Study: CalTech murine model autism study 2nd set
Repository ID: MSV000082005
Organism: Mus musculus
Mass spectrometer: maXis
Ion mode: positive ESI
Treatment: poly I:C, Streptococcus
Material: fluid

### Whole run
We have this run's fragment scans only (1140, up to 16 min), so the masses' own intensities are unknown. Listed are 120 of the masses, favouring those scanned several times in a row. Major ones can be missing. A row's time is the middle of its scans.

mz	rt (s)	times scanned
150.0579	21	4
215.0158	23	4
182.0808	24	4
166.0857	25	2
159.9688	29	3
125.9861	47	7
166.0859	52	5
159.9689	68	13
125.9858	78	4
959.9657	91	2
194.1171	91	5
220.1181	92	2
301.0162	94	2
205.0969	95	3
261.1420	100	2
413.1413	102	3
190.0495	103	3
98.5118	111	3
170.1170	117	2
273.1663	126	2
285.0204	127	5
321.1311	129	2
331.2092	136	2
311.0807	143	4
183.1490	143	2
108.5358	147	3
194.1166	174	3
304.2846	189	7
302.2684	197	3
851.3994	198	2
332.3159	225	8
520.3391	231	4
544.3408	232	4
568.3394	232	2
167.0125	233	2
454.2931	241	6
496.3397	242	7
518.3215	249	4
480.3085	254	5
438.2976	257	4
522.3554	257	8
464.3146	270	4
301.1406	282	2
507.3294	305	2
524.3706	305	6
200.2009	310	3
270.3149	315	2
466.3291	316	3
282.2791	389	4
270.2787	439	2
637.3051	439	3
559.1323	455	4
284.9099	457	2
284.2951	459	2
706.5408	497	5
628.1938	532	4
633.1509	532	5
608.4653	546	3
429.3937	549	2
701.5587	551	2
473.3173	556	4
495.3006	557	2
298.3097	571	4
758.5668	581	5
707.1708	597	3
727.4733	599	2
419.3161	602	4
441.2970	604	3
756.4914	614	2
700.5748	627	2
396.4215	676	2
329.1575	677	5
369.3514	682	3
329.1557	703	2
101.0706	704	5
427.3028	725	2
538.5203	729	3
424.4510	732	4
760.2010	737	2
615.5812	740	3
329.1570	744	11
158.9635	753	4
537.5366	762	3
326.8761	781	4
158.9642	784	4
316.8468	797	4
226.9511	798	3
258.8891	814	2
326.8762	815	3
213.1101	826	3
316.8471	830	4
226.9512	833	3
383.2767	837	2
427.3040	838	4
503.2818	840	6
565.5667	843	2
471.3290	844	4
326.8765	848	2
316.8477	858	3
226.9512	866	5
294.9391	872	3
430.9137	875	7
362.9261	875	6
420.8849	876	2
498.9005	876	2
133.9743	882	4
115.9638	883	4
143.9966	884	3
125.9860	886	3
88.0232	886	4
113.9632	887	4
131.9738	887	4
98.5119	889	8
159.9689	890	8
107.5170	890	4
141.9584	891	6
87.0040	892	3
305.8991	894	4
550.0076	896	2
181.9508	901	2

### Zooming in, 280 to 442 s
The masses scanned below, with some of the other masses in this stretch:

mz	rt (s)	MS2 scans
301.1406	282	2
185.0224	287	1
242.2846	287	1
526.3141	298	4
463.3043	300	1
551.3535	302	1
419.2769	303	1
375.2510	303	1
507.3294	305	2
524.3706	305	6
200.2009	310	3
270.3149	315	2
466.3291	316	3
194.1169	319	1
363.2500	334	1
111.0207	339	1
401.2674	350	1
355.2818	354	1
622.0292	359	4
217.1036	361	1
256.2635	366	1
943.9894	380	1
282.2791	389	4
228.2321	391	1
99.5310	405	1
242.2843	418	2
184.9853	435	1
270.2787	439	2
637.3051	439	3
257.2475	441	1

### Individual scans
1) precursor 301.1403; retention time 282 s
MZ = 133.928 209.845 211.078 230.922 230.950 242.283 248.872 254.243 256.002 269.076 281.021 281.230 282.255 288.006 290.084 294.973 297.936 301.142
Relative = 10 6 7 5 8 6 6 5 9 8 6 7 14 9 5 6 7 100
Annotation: Ion formula probably C16H22NaO4+. This scan alone may not settle the call.

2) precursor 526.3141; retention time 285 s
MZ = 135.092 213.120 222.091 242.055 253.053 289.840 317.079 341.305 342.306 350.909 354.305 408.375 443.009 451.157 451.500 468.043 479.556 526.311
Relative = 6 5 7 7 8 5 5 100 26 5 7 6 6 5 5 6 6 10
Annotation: Ion formula probably C24H49NO9P+. Class: Glycerophospholipids.
Fragment ions:
341.305: C21H41O3+
526.311: precursor

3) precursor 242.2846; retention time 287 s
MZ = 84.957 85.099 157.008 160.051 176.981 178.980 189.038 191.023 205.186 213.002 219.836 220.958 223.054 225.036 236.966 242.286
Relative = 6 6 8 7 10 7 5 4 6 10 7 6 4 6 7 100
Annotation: Ion formula probably C16H36N+.

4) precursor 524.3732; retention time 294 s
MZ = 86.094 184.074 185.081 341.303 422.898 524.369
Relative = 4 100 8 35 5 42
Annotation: Composition C26H55NO7P+; not identified further. Class: Glycerophospholipids. This scan alone may not settle the call.
Fragment ions:
184.074: C5H15NO4P+
185.081: C9H13O4+
341.303: C21H41O3+
524.369: precursor

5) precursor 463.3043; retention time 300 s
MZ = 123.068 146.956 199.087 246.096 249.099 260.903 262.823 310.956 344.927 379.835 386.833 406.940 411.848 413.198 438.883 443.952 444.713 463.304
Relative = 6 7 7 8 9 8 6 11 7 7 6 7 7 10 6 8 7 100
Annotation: Ion formula probably C25H44NaO6+. Another ion of the same compound would help confirm this.

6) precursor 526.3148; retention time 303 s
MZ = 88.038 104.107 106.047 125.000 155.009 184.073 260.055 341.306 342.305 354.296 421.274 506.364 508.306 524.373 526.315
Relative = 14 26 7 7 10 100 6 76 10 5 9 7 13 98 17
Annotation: Probably LPS 18:0, C24H48NO9P, as [M+H]+.
Fragment ions:
88.038: C3H6NO2+
104.107: C5H14NO+
125.000: C2H6O4P+
184.073: C5H15NO4P+
341.306: C21H41O3+
421.274: C21H42O6P+
508.306: C24H47NO8P+
526.315: precursor

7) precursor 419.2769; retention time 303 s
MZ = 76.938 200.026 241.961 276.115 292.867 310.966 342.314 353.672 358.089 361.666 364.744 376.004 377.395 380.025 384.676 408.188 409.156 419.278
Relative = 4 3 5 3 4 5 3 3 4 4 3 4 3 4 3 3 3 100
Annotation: Ion formula probably C23H40NaO5+. Another ion of the same compound would help confirm this.

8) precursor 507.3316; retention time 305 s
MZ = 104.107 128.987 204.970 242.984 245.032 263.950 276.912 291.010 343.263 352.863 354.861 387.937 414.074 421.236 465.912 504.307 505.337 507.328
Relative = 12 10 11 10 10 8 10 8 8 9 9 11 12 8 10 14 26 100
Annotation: Ion formula probably C27H48NaO7+. Another ion of the same compound would help confirm this.

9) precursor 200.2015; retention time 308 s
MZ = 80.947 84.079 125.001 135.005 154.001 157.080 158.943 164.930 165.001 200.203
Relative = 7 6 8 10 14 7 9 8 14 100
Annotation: Ion formula probably C12H26NO+.

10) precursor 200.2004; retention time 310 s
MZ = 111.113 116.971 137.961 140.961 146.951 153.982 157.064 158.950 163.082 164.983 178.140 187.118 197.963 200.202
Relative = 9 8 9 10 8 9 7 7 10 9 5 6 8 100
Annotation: Ion formula probably C12H26NO+. This scan alone may not settle the call.

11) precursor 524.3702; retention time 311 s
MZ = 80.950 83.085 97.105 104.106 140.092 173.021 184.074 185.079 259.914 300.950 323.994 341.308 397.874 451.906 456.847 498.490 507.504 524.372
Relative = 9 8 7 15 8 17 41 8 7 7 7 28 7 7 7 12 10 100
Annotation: Ion formula probably C26H55NO7P+.

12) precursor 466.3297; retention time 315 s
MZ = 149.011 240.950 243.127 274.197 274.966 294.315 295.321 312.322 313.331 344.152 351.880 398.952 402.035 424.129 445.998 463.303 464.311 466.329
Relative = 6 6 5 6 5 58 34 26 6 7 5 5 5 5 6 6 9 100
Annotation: A weak lead: LPE O-18:1, C23H48NO6P, [M+H]+.

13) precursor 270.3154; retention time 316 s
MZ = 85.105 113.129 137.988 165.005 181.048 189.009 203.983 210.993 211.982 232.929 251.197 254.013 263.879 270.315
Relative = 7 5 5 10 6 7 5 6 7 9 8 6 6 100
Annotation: Ion formula probably C18H40N+.

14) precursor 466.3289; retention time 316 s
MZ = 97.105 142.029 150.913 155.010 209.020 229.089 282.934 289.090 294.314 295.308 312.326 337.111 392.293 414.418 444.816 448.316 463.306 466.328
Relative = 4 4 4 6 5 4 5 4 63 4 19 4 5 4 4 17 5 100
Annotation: Composition C23H49NO6P+; not identified further.

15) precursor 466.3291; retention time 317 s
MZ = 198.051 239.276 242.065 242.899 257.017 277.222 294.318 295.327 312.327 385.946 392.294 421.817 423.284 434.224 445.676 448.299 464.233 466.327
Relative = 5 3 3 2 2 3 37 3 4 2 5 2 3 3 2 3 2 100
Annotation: A weak lead: LPE O-18:1, C23H48NO6P, [M+H]+.
Fragment ions:
294.318: C20H40N+
312.327: C20H42NO+
392.294: C20H43NO4P+
423.284: C21H44O6P+
466.327: precursor

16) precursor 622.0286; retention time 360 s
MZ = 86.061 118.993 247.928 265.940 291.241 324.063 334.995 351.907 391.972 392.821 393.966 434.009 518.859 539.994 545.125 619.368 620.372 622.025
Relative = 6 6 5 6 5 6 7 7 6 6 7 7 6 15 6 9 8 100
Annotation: Unassigned.

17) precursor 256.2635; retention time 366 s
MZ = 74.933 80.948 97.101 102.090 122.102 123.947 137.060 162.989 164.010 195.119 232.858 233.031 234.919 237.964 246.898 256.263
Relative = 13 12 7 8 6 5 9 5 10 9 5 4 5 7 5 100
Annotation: Ion formula probably C16H34NO+. This scan alone may not settle the call.

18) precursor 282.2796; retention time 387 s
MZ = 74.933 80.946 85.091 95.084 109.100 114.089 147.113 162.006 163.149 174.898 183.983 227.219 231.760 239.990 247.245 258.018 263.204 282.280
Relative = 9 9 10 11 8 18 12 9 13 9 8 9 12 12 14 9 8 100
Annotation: Ion formula probably C18H36NO+.

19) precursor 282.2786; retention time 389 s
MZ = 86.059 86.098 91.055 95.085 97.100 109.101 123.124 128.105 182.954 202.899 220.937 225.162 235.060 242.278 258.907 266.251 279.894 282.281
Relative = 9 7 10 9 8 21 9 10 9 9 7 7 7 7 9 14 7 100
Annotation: Ion C18H36NO+, likely [M+H]+ of C18H35NO; structure open.

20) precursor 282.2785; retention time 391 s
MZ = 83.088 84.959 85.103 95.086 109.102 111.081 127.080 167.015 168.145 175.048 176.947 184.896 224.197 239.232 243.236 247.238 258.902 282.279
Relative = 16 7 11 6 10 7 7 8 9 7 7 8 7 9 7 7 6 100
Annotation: Ion formula probably C18H36NO+.

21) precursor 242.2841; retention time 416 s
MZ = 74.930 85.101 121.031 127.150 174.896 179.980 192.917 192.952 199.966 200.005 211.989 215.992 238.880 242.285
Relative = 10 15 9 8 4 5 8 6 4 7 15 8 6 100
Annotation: Composition C16H36N+; not identified further.

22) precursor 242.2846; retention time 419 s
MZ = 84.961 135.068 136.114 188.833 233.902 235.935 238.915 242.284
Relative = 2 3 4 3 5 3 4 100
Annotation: Composition C16H36N+; not identified further.

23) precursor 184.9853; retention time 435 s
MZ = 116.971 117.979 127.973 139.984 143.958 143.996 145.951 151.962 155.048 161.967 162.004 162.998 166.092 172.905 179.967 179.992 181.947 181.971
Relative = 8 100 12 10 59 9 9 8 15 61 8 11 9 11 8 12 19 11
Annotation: Likely inorganic or metal-containing ion.

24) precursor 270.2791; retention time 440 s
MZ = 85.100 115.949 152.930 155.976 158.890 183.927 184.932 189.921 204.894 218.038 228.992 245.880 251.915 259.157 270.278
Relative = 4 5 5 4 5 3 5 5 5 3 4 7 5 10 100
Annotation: Ion formula probably C17H36NO+. This scan alone may not settle the call.

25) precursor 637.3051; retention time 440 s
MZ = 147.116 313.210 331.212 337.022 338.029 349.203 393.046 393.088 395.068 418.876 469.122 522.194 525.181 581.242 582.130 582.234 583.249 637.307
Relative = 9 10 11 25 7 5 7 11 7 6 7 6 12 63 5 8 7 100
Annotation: Ion formula probably C23H46N6NaO13+.
Fragment ions:
395.068: C9H16N4NaO12+
525.181: C15H30N6NaO13+
581.242: C19H38N6NaO13+
637.307: precursor
Possible structures for C23H46N6O13 [M+Na]+ (probability):
Neomycin, NCC1OC(OC2C(CO)OC(OC3C(O)C(N)CC(N)C3OC3OC(CN)C(O)C(O)C3N)C2O)C(N)C(O)C1O, p=0.26
none of these, p=0.74

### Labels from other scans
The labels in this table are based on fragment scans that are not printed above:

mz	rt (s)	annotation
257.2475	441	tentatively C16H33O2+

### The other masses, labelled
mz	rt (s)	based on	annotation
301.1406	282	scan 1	tentatively C16H22NaO4+
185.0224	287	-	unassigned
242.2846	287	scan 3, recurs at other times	tentatively C16H36N+ (perhaps background, or a peak's tail)
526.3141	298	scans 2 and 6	likely LPS 18:0, C24H48NO9P [M+H]+
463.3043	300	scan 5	tentatively C25H44NaO6+, in a PEG-type series, so probably a contaminant
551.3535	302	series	likely a PEG-type polymer or detergent, in a series 44.026 Da apart in neutral mass
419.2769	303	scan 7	tentatively C23H40NaO5+, in a PEG-type series, so probably a contaminant
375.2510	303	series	likely a PEG-type polymer or detergent, in a series 44.026 Da apart in neutral mass
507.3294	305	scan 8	tentatively C27H48NaO7+, in a PEG-type series, so probably a contaminant
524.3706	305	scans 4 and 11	probably C26H55NO7P+
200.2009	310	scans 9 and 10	tentatively C12H26NO+
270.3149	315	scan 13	tentatively C18H40N+
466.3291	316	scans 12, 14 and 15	tentatively LPE O-18:1, C23H48NO6P [M+H]+
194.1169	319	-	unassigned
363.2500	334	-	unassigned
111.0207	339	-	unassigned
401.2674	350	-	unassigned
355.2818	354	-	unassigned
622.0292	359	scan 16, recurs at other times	unassigned (perhaps background, or a peak's tail)
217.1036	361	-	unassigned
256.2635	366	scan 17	tentatively C16H34NO+
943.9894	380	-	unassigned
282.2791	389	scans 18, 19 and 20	probably C18H35NO [M+H]+
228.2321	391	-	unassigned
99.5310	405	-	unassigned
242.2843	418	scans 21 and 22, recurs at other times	probably C16H36N+ (perhaps background, or a peak's tail)
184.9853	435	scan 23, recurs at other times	probably an inorganic or metal-containing ion (perhaps background, or a peak's tail)
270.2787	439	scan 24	tentatively C17H36NO+
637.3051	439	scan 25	tentatively C23H46N6NaO13+